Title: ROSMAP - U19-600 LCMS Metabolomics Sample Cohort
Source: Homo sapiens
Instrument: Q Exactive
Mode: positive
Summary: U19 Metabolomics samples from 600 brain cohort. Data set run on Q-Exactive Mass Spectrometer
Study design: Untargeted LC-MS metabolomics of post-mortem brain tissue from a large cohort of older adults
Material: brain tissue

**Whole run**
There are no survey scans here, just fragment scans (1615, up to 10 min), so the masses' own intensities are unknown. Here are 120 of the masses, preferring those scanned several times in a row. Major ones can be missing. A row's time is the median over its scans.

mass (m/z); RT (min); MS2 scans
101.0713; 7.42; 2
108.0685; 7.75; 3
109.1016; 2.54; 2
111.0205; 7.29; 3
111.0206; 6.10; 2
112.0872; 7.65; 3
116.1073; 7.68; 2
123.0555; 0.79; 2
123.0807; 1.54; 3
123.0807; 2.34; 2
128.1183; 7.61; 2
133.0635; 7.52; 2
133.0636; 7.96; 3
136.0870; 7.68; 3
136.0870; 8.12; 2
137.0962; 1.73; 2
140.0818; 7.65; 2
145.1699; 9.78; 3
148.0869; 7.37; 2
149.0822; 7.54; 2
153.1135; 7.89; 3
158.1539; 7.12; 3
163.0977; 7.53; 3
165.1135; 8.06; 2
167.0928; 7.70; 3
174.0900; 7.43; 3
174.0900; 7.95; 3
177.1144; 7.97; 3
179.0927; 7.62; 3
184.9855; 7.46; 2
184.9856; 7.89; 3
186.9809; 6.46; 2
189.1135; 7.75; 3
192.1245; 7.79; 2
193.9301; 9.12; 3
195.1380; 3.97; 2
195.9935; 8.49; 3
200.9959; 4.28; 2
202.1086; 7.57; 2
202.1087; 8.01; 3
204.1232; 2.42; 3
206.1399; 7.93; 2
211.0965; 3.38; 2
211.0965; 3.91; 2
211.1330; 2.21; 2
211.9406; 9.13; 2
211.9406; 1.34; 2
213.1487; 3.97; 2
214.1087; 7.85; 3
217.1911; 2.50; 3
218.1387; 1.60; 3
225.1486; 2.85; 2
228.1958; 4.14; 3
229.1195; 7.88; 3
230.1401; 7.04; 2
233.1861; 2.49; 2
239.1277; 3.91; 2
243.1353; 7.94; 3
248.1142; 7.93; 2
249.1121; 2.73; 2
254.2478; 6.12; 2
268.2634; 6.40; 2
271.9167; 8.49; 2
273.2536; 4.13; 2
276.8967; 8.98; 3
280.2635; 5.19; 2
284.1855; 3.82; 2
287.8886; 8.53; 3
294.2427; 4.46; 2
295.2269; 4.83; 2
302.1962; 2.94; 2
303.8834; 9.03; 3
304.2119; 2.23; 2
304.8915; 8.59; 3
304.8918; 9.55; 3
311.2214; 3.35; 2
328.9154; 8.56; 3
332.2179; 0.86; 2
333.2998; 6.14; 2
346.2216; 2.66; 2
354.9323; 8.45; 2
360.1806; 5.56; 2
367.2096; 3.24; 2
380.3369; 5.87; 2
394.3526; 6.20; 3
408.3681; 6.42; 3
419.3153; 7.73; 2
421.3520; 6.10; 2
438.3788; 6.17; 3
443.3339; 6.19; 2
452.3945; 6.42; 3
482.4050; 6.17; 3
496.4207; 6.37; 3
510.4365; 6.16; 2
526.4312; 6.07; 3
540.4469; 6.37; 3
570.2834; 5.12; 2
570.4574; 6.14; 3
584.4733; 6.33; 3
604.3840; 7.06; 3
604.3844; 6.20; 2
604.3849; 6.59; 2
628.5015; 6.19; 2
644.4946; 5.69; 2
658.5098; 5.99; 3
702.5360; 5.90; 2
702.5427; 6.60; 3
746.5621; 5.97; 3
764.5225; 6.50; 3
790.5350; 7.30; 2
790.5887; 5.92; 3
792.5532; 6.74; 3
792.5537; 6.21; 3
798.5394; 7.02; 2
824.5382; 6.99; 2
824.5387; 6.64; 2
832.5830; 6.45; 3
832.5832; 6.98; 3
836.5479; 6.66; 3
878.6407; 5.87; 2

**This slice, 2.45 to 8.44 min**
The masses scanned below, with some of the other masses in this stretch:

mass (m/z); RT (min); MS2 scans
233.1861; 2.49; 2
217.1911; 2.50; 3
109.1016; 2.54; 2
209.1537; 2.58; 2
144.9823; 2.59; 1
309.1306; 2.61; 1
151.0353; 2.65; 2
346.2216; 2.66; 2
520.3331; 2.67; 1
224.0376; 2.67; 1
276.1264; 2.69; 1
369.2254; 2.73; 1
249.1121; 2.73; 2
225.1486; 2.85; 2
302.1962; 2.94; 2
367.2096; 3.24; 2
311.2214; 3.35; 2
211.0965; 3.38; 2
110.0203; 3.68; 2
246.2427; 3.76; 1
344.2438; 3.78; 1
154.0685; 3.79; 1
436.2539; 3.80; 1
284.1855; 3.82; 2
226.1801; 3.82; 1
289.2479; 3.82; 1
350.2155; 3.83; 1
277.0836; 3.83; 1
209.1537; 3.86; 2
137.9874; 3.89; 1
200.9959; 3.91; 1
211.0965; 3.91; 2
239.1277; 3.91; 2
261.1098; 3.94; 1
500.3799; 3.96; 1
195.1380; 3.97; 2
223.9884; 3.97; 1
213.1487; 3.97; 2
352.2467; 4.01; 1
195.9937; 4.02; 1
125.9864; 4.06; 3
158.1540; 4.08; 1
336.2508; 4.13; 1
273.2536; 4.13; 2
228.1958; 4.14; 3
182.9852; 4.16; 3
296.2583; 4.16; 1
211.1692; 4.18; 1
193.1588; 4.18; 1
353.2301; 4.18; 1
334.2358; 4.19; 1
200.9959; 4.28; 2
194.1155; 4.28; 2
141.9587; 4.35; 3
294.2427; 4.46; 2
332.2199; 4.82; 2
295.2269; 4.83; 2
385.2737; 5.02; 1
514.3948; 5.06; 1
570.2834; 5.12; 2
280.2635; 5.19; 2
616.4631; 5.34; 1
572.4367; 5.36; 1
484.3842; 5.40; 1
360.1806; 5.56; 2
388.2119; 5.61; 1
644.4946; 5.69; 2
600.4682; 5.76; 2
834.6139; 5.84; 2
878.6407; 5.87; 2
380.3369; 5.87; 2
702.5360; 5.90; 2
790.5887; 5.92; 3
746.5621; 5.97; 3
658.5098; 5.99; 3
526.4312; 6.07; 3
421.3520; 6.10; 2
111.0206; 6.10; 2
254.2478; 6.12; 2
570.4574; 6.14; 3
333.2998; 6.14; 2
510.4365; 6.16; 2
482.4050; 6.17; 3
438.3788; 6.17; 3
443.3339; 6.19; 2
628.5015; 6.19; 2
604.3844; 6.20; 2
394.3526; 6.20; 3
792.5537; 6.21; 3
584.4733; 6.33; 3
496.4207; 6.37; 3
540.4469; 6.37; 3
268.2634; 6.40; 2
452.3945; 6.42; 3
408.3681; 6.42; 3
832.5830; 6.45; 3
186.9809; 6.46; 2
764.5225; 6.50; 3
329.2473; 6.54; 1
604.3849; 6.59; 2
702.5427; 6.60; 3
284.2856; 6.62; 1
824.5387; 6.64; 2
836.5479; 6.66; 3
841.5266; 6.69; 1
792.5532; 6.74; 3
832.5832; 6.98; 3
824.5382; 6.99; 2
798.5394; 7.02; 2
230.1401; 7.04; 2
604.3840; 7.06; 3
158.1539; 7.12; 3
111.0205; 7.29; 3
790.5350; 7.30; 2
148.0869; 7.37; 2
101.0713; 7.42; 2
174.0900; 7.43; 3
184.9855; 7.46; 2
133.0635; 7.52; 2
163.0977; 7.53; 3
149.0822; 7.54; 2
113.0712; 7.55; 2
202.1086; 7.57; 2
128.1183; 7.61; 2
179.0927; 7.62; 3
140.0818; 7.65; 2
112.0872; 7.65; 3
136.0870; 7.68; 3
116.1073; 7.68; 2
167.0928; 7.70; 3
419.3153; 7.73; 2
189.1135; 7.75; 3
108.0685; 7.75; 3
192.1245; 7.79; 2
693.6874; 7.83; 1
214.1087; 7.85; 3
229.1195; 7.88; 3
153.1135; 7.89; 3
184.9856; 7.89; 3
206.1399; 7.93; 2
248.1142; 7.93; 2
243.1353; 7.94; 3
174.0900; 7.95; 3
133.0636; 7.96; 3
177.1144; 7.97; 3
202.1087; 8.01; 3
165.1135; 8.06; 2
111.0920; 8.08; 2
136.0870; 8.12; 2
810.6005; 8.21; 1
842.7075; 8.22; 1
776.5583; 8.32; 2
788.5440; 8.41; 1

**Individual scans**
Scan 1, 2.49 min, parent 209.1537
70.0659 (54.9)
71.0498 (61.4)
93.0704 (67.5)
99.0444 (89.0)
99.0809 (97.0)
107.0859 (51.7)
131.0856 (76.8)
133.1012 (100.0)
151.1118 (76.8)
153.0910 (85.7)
Precursor loses C4H8 to 153.0910. Low-mass fragments fit 151.1118 C10H15O+, 133.1012 C10H13+, 107.0859 C8H11+, 99.0809 C6H11O+, 99.0444 C5H7O2+, 93.0704 C7H9+. No formula scored well. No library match.

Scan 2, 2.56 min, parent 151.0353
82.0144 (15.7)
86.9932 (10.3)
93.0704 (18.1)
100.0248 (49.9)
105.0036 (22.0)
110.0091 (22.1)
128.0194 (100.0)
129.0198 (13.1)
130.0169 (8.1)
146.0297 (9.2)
Likely magnesium adduct ion: MgC5H7N2O2+.

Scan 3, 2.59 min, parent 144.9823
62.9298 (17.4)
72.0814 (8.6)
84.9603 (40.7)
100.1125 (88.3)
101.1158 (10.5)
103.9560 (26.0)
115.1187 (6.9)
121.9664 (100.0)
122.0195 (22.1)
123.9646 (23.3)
Likely inorganic or metal-containing ion.

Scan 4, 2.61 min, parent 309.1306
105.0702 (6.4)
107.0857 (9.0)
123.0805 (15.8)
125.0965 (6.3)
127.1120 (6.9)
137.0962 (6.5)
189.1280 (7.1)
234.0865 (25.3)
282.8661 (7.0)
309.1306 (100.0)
Low-mass fragments fit 137.0962 C9H13O+, 127.1120 C8H15O+, 125.0965 C8H13O+, 123.0805 C8H11O+, 107.0857 C8H11+, 105.0702 C8H9+. No formula scored well. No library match.

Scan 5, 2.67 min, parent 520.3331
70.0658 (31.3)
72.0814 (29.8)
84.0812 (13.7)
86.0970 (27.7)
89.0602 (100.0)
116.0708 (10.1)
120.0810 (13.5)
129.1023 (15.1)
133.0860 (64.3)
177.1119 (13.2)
Best ion formula, uncertain: C22H50NO12+.
Annotated peaks: m/z 177.1119 C8H17O4+ | m/z 133.0860 C6H13O3+ | m/z 89.0602 C4H9O2+

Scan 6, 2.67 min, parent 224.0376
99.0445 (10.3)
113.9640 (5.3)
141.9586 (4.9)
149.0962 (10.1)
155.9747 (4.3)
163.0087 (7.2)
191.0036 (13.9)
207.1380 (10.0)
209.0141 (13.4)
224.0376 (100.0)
Ion C10H10NO3S+, likely [M+H]+ of C10H9NO3S; structure open.
Annotated peaks: m/z 224.0376 C10H10NO3S+ precursor | m/z 209.0141 C9H7NO3S+• | m/z 191.0036 C9H5NO2S+• | m/z 163.0087 C8H5NOS+• | m/z 113.9640 C3NO2S+ | m/z 99.0445 C5H7O2+

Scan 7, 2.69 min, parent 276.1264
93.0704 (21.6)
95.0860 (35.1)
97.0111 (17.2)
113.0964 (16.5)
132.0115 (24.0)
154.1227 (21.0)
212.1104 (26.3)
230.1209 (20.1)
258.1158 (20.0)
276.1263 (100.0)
[M+H]+ of C12H21NO4S; best candidate, uncertain: 2-(7-carboxyheptyl)-1,3-thiazolidine-4-carboxylic acid, O=C(O)CCCCCCCC1NC(C(=O)O)CS1. Likely class: Carboxylic acids and derivatives.
Chance of each structure for C12H21NO4S [M+H]+: 2-(7-carboxyheptyl)-1,3-thiazolidine-4-carboxylic acid, O=C(O)CCCCCCCC1NC(C(=O)O)CS1 (0.66) | other (0.34)
Annotated peaks: m/z 276.1263 C12H22NO4S+ precursor | m/z 258.1158 C12H20NO3S+ (H2O lost) | m/z 230.1209 C11H20NO2S+ (CH2O2 lost) | m/z 212.1104 C11H18NOS+ (CH2O2 + H2O lost) | m/z 154.1227 C9H16NO+ | m/z 132.0115 C4H6NO2S+ | m/z 113.0964 C7H13O+ | m/z 97.0111 C5H5S+ | m/z 95.0860 C7H11+ | m/z 93.0704 C7H9+

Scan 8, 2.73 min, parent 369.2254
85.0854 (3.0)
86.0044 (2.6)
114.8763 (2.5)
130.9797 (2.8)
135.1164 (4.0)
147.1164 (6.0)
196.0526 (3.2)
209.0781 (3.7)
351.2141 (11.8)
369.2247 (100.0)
Best ion formula, uncertain: C18H34NaO6+. This scan alone may not settle the call.
Chance of each structure for C18H34O6 [M+Na]+: Sorbitan monolaurate, CCCCCCCCCCCC(=O)OCC(O)C1OCC(O)C1O (0.29) | other (0.71)
Annotated peaks: m/z 369.2247 C18H34NaO6+ precursor | m/z 351.2141 C18H32NaO5+ (H2O lost) | m/z 209.0781 C9H14NaO4+ | m/z 147.1164 C11H15+ | m/z 135.1164 C10H15+

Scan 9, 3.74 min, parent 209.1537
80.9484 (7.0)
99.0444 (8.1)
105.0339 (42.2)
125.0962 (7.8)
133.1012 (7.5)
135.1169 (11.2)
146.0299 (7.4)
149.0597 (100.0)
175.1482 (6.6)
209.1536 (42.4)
Best ion formula, uncertain: C13H21O2+. Much of the strong signal is not assigned to this ion.

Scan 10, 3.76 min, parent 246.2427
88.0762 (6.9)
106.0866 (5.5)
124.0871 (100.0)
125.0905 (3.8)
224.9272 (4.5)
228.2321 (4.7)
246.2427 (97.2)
The ion is C14H32NO2+.

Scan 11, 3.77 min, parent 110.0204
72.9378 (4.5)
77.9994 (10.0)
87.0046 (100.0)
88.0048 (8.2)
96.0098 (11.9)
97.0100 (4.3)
Likely inorganic or metal-containing ion. This scan alone may not settle the call.

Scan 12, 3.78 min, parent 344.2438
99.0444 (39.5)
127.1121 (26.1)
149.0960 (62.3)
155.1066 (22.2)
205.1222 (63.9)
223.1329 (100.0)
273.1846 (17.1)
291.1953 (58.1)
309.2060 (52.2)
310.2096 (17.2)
Ion C18H34NO5+, likely [M+NH4]+ of C18H30O5; structure open.
Annotated peaks: m/z 309.2060 C18H29O4+ (H2O + NH3 lost) | m/z 291.1953 C18H27O3+ (2 H2O + NH3 lost) | m/z 273.1846 C18H25O2+ | m/z 155.1066 C9H15O2+ | m/z 149.0960 C10H13O+ | m/z 127.1121 C8H15O+ | m/z 99.0444 C5H7O2+

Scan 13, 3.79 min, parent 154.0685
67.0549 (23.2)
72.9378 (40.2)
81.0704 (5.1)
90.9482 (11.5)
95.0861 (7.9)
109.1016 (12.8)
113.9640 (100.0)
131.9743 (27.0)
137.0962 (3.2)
Low-mass fragments fit 95.0861 C7H11+, 81.0704 C6H9+. No formula scored well. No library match.

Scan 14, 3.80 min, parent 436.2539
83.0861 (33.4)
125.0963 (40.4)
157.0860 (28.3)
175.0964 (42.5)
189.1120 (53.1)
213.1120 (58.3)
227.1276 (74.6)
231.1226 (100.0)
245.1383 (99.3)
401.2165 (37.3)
Best ion formula, uncertain: C20H38NO9+.
Annotated peaks: m/z 245.1383 C12H21O5+ | m/z 231.1226 C11H19O5+ | m/z 227.1276 C12H19O4+ | m/z 213.1120 C11H17O4+ | m/z 189.1120 C9H17O4+ | m/z 175.0964 C8H15O4+ | m/z 157.0860 C8H13O3+ | m/z 125.0963 C8H13O+ | m/z 83.0861 C6H11+

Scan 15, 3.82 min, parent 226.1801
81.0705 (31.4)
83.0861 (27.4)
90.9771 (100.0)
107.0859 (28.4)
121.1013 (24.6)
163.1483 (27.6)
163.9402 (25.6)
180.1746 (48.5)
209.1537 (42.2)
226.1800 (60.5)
The ion is C13H24NO2+.
Annotated peaks: m/z 226.1800 C13H24NO2+ precursor | m/z 209.1537 C13H21O2+ (NH3 lost) | m/z 180.1746 C12H22N+ (CH2O2 lost) | m/z 163.1483 C12H19+ (CH5NO2 lost) | m/z 121.1013 C9H13+ | m/z 107.0859 C8H11+ | m/z 83.0861 C6H11+ | m/z 81.0705 C6H9+

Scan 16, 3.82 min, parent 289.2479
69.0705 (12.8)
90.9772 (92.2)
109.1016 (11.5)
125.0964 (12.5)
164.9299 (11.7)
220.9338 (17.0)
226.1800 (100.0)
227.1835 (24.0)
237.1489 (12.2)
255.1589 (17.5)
No formula scored well. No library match.

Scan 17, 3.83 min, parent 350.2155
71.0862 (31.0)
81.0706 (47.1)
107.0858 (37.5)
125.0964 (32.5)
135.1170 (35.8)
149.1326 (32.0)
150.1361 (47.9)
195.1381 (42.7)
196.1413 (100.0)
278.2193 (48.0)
Best ion formula, uncertain: C20H32NO2S+. This scan alone may not settle the call.
Annotated peaks: m/z 195.1381 C12H19O2+ | m/z 149.1326 C11H17+ | m/z 135.1170 C10H15+ | m/z 125.0964 C8H13O+ | m/z 107.0858 C8H11+ | m/z 81.0706 C6H9+ | m/z 71.0862 C5H11+

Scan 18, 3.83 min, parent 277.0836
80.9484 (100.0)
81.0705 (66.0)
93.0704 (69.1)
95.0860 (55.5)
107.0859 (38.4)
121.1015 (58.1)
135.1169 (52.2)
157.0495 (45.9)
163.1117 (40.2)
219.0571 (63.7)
Best ion formula, uncertain: C13H18KO4+. Another ion of the same compound would help confirm this.
Annotated peaks: m/z 163.1117 C11H15O+ | m/z 157.0495 C7H9O4+ | m/z 135.1169 C10H15+ | m/z 121.1015 C9H13+ | m/z 107.0859 C8H11+ | m/z 95.0860 C7H11+ | m/z 93.0704 C7H9+ | m/z 81.0705 C6H9+

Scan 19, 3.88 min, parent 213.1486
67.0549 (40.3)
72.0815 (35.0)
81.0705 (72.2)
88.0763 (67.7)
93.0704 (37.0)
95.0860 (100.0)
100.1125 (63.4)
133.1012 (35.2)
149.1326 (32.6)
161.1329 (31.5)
Precursor loses CH2O2 + H2O to 149.1326. Low-mass fragments fit 161.1329 C12H17+, 149.1326 C11H17+, 95.0860 C7H11+, 93.0704 C7H9+, 81.0705 C6H9+. No formula scored well. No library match.

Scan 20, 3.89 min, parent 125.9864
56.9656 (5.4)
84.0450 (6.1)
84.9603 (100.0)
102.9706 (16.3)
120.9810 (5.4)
Likely calcium adduct ion: CaC3H4NO2+.

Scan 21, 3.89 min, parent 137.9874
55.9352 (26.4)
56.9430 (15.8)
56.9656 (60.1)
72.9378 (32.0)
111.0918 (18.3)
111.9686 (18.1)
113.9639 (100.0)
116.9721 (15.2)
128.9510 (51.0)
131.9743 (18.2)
Likely inorganic or metal-containing ion.

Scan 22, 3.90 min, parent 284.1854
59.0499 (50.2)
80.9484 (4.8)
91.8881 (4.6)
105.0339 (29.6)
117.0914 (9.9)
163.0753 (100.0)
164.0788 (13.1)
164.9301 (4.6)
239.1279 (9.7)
Best ion formula, uncertain: C15H26NO4+. Much of the strong signal is not assigned to this ion.

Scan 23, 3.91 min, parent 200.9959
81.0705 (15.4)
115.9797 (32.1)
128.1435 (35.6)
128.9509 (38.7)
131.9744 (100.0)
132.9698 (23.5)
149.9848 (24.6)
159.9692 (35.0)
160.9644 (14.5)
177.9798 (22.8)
Likely inorganic or metal-containing ion.

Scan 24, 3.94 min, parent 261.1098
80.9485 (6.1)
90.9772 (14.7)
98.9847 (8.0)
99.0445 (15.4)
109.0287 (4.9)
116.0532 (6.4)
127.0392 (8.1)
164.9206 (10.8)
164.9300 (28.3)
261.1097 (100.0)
The ion is C13H18NaO4+. Another ion of the same compound would help confirm this.

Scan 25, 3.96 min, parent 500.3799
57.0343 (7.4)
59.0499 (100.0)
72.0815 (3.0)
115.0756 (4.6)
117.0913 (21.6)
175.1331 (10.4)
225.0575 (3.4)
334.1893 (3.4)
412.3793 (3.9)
Likely PPG (8), CC(O)COC(C)COC(C)COC(C)COC(C)COC(C)COC(C)COC(C)CO (C24H50O9, [M+NH4]+).
Chance of each structure for C24H50O9 [M+NH4]+: PPG (8), CC(O)COC(C)COC(C)COC(C)COC(C)COC(C)COC(C)COC(C)CO (0.71) | CC(O)COC(C)COC(C)COC(C)COCC(C)OCC(C)OCC(C)OCC(C)O (0.06) | other (0.23)
Annotated peaks: m/z 175.1331 C9H19O3+ | m/z 117.0913 C6H13O2+ | m/z 115.0756 C6H11O2+ | m/z 59.0499 C3H7O+ | m/z 57.0343 C3H5O+

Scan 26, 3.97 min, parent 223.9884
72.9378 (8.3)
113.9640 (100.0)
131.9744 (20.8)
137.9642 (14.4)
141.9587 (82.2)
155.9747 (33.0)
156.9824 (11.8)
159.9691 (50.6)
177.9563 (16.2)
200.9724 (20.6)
Likely inorganic or metal-containing ion.

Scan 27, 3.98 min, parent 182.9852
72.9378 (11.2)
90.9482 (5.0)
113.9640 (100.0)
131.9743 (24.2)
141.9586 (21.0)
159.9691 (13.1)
Likely inorganic or metal-containing ion.

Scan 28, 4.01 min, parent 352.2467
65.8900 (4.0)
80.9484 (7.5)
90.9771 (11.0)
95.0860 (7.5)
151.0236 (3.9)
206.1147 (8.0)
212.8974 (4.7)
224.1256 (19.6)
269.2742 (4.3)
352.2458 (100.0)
Best ion formula, uncertain: C18H35NNaO4+. Another ion of the same compound would help confirm this.
Annotated peaks: m/z 352.2458 C18H35NNaO4+ precursor | m/z 224.1256 C10H19NNaO3+ | m/z 206.1147 C10H17NNaO2+ | m/z 95.0860 C7H11+

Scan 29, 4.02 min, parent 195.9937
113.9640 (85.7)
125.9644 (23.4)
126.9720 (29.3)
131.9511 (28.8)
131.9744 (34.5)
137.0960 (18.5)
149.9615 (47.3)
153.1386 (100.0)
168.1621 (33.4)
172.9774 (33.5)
Likely inorganic or metal-containing ion.

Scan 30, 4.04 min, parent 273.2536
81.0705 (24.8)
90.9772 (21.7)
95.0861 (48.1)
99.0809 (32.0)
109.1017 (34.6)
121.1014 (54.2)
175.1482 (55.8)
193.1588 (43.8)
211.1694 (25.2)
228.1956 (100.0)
Precursor loses C2H7N to 228.1956. Low-mass fragments fit 99.0809 C6H11O+. Candidate ion formulas, none certain: C15H33N2O2+, score 0.42. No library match.

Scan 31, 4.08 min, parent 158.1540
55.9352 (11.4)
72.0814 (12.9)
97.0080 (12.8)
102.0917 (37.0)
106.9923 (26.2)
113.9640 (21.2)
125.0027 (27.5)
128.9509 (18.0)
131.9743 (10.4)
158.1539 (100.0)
The ion is C9H20NO+.

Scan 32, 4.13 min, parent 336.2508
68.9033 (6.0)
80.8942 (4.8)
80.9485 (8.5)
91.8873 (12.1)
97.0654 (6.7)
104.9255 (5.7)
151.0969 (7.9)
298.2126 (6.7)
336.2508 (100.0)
The ion is C18H35NNaO3+. Another ion of the same compound would help confirm this.

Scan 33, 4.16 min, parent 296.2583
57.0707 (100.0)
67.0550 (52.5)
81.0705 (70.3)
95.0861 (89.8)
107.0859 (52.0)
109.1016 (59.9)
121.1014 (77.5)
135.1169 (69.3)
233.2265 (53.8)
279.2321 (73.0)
Ion C18H34NO2+, likely [M+NH4]+ of C18H30O2; structure open.
Chance of each structure for C18H30O2 [M+NH4]+: 3,6-dimethyl-6-octyl-4,5,7,7a-tetrahydro-1-benzofuran-2-one, CCCCCCCCC1(C)CCC2=C(C)C(=O)OC2C1 (0.06) | other (0.94)
Annotated peaks: m/z 279.2321 C18H31O2+ (NH3 lost) | m/z 233.2265 C17H29+ (CH5NO2 lost) | m/z 135.1169 C10H15+ | m/z 121.1014 C9H13+ | m/z 109.1016 C8H13+ | m/z 107.0859 C8H11+ | m/z 95.0861 C7H11+ | m/z 81.0705 C6H9+ | m/z 67.0550 C5H7+ | m/z 57.0707 C4H9+

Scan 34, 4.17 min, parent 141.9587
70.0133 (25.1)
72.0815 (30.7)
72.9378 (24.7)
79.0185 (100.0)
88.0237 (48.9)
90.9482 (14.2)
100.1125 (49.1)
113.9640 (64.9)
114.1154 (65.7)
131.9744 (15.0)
Likely iron adduct ion: FeC3H4NO2+. This scan alone may not settle the call.

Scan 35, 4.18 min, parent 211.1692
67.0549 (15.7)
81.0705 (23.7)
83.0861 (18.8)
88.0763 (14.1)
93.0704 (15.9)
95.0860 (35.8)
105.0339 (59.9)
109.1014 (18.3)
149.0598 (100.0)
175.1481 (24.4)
The ion is C13H23O2+.

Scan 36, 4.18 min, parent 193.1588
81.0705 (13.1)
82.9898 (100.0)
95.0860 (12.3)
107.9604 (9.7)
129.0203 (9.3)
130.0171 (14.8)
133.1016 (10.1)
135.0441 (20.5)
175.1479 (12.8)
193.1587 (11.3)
The ion is C13H21O+. This scan alone may not settle the call. Much of the strong signal is not assigned to this ion.

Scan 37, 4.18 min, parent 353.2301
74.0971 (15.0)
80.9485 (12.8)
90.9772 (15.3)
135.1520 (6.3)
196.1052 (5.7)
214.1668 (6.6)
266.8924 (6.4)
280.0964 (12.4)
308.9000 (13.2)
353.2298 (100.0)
The ion is C18H34NaO5+. Another ion of the same compound would help confirm this.

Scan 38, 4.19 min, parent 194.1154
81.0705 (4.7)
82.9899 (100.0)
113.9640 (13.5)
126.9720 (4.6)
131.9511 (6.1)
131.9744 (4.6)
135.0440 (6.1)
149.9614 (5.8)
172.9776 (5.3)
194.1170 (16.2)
Likely inorganic or metal-containing ion. This scan alone may not settle the call.

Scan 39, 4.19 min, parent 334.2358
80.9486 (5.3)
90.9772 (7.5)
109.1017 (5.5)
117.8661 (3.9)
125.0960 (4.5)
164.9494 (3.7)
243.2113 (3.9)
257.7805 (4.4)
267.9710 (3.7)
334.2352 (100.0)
Best ion formula, uncertain: C18H33NNaO3+. This scan alone may not settle the call.

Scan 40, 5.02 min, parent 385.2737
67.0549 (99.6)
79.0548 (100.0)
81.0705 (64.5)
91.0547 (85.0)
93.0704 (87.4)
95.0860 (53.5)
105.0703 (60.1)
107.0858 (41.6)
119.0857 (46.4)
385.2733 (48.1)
The ion is C25H37O3+.
Annotated peaks: m/z 385.2733 C25H37O3+ precursor | m/z 119.0857 C9H11+ | m/z 107.0858 C8H11+ | m/z 105.0703 C8H9+ | m/z 95.0860 C7H11+ | m/z 93.0704 C7H9+ | m/z 91.0547 C7H7+ | m/z 81.0705 C6H9+ | m/z 79.0548 C6H7+ | m/z 67.0549 C5H7+

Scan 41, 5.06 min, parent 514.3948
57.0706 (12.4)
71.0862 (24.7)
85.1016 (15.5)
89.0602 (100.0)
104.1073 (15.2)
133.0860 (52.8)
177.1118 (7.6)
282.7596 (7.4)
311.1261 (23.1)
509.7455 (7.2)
Ion C25H56NO9+, likely [M+NH4]+ of C25H52O9; structure open. Likely class: Organooxygen compounds.
Chance of each structure for C25H52O9 [M+NH4]+: CCCCCCCCCOCCOCCOCCOCCOCCOCCOCCOCCO (0.46) | CC(C)CCCCCCOCCOCCOCCOCCOCCOCCOCCOCCO (in silico) (0.03) | other (0.51)
Annotated peaks: m/z 177.1118 C8H17O4+ | m/z 133.0860 C6H13O3+ | m/z 89.0602 C4H9O2+ | m/z 85.1016 C6H13+ | m/z 71.0862 C5H11+ | m/z 57.0706 C4H9+

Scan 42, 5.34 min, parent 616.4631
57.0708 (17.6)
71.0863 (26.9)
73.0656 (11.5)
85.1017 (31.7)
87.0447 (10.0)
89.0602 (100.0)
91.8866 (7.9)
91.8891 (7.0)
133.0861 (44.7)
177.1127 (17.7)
Ion C30H66NO11+, likely [M+NH4]+ of C30H62O11; structure open.
Chance of each structure for C30H62O11 [M+NH4]+: CCCCCCCCCCOCCOCCOCCOCCOCCOCCOCCOCCOCCOCCO (0.46) | other (0.54)
Annotated peaks: m/z 177.1127 C8H17O4+ | m/z 133.0861 C6H13O3+ | m/z 89.0602 C4H9O2+ | m/z 87.0447 C4H7O2+ | m/z 85.1017 C6H13+ | m/z 73.0656 C4H9O+ | m/z 71.0863 C5H11+ | m/z 57.0708 C4H9+

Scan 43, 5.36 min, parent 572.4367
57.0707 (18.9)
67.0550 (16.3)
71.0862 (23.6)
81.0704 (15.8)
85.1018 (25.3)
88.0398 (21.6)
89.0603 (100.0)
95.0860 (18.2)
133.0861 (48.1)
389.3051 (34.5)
The ion is C28H62NO10+. Likely class: Organooxygen compounds.
Annotated peaks: m/z 133.0861 C6H13O3+ | m/z 95.0860 C7H11+ | m/z 89.0603 C4H9O2+ | m/z 85.1018 C6H13+ | m/z 81.0704 C6H9+ | m/z 71.0862 C5H11+ | m/z 67.0550 C5H7+ | m/z 57.0707 C4H9+

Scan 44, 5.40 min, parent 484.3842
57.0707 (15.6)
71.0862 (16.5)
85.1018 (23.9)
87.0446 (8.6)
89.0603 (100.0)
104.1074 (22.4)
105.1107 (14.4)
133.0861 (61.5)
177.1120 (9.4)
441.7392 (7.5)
The ion is C24H54NO8+.
Annotated peaks: m/z 177.1120 C8H17O4+ | m/z 133.0861 C6H13O3+ | m/z 89.0603 C4H9O2+ | m/z 87.0446 C4H7O2+ | m/z 85.1018 C6H13+ | m/z 71.0862 C5H11+ | m/z 57.0707 C4H9+

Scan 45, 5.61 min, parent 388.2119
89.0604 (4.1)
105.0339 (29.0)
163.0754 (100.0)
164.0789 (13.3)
Ion C22H30NO5+, likely [M+NH4]+ of C22H26O5; structure open.
Annotated peaks: m/z 163.0754 C10H11O2+ | m/z 105.0339 C7H5O+

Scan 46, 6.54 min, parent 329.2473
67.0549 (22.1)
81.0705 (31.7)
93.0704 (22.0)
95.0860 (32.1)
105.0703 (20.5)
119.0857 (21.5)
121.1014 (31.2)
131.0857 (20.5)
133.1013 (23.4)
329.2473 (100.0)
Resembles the [M+H]+ spectrum of 6-pentadeca-1,3,6,9-tetraenyloxan-2-one (CCCCCC=CCC=CCC=CC=CC1CCCC(=O)O1, m/z 303.2319); the precursor differs by +C2H2. So [M+H]+ of C22H32O2. Reads as C2H2 more (two carbons and a double bond). Treat the relationship as a lead only.
Annotated peaks: m/z 329.2473 C22H33O2+ precursor | m/z 133.1013 C10H13+ | m/z 131.0857 C10H11+ | m/z 121.1014 C9H13+ | m/z 119.0857 C9H11+ | m/z 105.0703 C8H9+ | m/z 95.0860 C7H11+ | m/z 93.0704 C7H9+ | m/z 81.0705 C6H9+ | m/z 67.0549 C5H7+

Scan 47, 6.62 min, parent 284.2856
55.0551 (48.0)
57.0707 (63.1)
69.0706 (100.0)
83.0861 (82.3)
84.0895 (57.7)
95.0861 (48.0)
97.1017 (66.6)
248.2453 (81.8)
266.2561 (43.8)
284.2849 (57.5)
Low-mass fragments fit 83.0861 C6H11+. No formula scored well. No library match.

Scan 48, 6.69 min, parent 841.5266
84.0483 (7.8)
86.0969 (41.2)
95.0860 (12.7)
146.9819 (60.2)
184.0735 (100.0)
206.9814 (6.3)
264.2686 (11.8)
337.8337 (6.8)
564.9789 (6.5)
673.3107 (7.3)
Low-mass fragments fit 95.0860 C7H11+, 86.0969 C5H12N+. No formula scored well. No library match.

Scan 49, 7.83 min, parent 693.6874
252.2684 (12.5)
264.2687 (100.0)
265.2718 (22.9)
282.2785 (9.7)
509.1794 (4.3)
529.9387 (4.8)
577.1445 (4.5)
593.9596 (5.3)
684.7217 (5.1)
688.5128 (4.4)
Candidate ion formulas, none certain: C44H89N2O3+, score 0.18. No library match.

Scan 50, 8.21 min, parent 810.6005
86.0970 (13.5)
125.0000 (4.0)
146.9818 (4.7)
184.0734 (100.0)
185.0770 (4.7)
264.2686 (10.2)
[M+H]+ of PC 38:4, C46H84NO8P.
Annotated peaks: m/z 264.2686 C18H34N+ | m/z 184.0734 C5H15NO4P+ | m/z 125.0000 C2H6O4P+ | m/z 86.0970 C5H12N+

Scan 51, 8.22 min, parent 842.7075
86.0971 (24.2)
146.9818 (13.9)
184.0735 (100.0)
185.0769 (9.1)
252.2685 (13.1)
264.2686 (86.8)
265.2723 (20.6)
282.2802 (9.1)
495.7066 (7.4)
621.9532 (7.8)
Low-mass fragments fit 86.0971 C5H12N+. No formula scored well. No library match.

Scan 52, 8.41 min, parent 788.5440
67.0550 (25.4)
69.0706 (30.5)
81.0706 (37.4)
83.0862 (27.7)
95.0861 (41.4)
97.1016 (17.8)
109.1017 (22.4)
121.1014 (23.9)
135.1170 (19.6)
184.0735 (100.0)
Ion C42H79NO10P+, likely [M+H]+ of C42H78NO10P; structure open. Likely class: Glycerophospholipids.
Annotated peaks: m/z 184.0735 C5H15NO4P+ | m/z 135.1170 C10H15+ | m/z 121.1014 C9H13+ | m/z 109.1017 C8H13+ | m/z 97.1016 C7H13+ | m/z 95.0861 C7H11+ | m/z 83.0862 C6H11+ | m/z 81.0706 C6H9+ | m/z 69.0706 C5H9+ | m/z 67.0550 C5H7+

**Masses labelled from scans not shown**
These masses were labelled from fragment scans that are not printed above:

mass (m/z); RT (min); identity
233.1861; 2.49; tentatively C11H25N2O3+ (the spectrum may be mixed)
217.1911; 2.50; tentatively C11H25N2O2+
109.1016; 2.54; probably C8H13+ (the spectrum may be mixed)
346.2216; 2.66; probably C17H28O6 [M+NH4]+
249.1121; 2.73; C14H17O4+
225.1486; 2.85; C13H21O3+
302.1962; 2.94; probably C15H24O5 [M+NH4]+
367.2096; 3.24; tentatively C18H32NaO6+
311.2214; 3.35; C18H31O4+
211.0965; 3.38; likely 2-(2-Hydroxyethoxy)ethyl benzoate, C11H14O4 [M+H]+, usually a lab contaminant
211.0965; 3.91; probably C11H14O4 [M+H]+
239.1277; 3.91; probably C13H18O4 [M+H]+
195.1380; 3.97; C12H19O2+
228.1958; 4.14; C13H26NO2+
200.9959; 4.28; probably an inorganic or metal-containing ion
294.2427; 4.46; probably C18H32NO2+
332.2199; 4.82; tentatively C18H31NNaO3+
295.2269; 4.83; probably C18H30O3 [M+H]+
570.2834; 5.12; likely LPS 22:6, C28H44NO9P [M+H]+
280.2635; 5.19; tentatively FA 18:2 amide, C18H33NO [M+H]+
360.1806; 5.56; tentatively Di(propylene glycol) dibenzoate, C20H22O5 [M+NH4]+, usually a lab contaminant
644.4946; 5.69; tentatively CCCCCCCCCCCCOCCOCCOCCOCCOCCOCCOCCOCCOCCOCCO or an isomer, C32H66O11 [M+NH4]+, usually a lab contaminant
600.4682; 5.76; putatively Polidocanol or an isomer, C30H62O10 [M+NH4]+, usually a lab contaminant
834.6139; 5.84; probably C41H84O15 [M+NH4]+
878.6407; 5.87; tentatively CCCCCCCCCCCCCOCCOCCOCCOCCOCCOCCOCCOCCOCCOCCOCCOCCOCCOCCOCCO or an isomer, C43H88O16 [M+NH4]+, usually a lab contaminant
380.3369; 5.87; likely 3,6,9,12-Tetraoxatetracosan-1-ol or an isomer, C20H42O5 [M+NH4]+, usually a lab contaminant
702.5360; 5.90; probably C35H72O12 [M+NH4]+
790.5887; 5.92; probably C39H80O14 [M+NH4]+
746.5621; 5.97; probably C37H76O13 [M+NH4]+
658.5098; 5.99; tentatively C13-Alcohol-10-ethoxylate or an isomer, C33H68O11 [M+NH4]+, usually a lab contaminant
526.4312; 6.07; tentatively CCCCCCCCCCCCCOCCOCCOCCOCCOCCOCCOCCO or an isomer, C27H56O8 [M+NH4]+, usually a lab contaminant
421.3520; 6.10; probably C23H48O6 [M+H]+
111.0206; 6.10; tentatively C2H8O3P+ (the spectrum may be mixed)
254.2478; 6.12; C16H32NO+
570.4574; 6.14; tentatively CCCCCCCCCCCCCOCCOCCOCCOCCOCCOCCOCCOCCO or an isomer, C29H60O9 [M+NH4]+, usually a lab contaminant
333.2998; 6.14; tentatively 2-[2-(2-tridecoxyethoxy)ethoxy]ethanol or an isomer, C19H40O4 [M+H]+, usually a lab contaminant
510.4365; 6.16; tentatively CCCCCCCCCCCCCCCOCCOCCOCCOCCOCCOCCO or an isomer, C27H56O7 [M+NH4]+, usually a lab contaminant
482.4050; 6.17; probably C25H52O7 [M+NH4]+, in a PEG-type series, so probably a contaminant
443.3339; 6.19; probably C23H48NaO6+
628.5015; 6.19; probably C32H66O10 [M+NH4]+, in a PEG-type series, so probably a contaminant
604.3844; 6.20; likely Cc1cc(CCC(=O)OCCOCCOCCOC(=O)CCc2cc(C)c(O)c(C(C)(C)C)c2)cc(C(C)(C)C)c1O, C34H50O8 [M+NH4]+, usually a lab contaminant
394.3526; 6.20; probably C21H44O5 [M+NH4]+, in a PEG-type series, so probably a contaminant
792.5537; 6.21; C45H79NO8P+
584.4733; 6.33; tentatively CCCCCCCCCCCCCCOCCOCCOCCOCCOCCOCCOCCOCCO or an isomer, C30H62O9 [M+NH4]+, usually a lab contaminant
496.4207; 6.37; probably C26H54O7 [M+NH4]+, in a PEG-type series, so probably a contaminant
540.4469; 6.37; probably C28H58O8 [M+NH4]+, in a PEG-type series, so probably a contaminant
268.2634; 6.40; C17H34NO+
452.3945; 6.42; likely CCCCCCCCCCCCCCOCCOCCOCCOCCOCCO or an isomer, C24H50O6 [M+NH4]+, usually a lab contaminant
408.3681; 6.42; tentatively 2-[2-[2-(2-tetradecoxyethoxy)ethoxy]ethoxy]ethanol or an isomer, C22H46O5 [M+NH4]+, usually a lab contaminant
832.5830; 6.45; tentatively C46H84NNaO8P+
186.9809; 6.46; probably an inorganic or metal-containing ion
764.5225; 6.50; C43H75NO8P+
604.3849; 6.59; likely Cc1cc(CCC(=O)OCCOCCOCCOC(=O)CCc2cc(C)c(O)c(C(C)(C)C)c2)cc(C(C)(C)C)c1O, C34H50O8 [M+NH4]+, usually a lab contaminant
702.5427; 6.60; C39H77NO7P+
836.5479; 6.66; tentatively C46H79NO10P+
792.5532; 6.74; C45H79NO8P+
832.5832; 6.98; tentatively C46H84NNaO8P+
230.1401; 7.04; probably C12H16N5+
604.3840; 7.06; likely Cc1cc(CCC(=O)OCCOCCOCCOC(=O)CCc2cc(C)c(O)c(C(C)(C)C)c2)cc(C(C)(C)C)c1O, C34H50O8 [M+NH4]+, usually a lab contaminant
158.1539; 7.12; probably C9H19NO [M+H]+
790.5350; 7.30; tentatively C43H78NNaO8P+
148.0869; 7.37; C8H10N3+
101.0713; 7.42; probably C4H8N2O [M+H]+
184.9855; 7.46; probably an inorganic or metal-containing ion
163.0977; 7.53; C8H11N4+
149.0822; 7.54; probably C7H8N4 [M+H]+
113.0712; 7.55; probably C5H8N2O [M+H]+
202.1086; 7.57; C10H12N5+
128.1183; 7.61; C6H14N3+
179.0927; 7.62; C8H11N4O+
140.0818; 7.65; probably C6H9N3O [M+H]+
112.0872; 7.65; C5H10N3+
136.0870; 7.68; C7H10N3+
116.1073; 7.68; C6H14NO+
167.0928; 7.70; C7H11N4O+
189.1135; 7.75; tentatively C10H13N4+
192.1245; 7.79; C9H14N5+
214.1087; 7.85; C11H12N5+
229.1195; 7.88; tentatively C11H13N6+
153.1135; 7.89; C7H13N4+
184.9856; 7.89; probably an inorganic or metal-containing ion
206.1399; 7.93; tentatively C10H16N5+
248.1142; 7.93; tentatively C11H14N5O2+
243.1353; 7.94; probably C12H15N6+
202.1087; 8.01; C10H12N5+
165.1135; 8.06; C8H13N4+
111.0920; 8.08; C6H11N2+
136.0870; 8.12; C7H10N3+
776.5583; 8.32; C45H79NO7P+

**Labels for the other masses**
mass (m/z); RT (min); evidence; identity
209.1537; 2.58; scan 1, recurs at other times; no label (perhaps background, or a peak's tail)
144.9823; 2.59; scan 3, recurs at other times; probably an inorganic or metal-containing ion (perhaps background, or a peak's tail)
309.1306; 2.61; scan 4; no label
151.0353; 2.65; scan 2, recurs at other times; probably a magnesium adduct ion (perhaps background, or a peak's tail)
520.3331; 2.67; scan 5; tentatively C22H50NO12+
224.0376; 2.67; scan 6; probably C10H9NO3S [M+H]+
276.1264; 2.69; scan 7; tentatively 2-(7-carboxyheptyl)-1,3-thiazolidine-4-carboxylic acid, C12H21NO4S [M+H]+
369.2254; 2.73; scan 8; tentatively C18H34NaO6+
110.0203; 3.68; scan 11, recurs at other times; probably an inorganic or metal-containing ion (perhaps background, or a peak's tail)
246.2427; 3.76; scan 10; probably C14H32NO2+
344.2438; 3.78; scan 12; probably C18H30O5 [M+NH4]+
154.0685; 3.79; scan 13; no label
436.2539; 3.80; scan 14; tentatively C20H38NO9+
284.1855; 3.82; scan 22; tentatively C15H26NO4+ (the spectrum may be mixed)
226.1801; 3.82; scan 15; C13H24NO2+
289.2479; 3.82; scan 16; no label
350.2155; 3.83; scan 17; tentatively C20H32NO2S+
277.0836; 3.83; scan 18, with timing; probably [M+K]+ of the molecule that gives 239.1277 (C13H18O4)
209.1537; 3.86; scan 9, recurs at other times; tentatively C13H21O2+ (the spectrum may be mixed) (perhaps background, or a peak's tail)
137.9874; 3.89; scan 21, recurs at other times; probably an inorganic or metal-containing ion (perhaps background, or a peak's tail)
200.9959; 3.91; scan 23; probably an inorganic or metal-containing ion
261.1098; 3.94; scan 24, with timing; probably [M+Na]+ of the molecule that gives 239.1277 (C13H18O4)
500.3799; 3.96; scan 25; likely PPG (8), C24H50O9 [M+NH4]+, usually a lab contaminant
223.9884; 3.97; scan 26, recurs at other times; probably an inorganic or metal-containing ion (perhaps background, or a peak's tail)
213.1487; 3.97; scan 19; no label
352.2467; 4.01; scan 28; tentatively C18H35NNaO4+
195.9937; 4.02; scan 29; probably an inorganic or metal-containing ion
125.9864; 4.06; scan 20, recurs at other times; probably a calcium adduct ion (perhaps background, or a peak's tail)
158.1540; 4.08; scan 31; probably C9H20NO+
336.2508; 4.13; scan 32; probably C18H35NNaO3+
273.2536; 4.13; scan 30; no label
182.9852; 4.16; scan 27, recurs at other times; probably an inorganic or metal-containing ion (perhaps background, or a peak's tail)
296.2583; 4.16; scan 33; probably C18H30O2 [M+NH4]+
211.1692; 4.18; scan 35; probably C13H23O2+
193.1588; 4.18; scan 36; probably C13H21O+ (the spectrum may be mixed)
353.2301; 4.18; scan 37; probably C18H34NaO5+
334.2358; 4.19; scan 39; tentatively C18H33NNaO3+
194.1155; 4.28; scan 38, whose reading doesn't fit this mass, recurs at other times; no label (perhaps background, or a peak's tail)
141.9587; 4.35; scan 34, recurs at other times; probably an iron adduct ion (perhaps background, or a peak's tail)
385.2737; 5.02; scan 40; C25H37O3+
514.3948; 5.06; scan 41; probably C25H52O9 [M+NH4]+
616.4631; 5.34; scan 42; probably C30H62O11 [M+NH4]+
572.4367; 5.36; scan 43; C28H62NO10+
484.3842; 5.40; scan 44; C24H54NO8+
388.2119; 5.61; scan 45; probably C22H26O5 [M+NH4]+
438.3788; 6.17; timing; probably [M+NH4]+ of the molecule that gives 421.3520 (C23H48O6)
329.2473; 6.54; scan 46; probably C22H32O2 [M+H]+
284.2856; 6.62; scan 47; no label
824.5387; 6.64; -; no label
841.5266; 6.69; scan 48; no label
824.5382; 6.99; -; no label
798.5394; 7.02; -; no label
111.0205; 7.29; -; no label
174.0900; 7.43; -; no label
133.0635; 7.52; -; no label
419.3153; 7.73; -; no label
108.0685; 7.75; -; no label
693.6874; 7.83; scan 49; no label
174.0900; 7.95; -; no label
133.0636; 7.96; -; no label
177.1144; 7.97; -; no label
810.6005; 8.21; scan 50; PC 38:4, C46H84NO8P [M+H]+
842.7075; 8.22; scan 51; no label
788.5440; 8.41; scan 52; probably C42H78NO10P [M+H]+

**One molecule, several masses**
- At 3.91 min, 3 masses probably come from one molecule, C13H18O4: 239.1277 [M+H]+, 261.1098 [M+Na]+ and 277.0836 [M+K]+.
- At 6.10 min, 2 masses probably come from one molecule, C23H48O6: 421.3520 [M+H]+ and 438.3788 [M+NH4]+.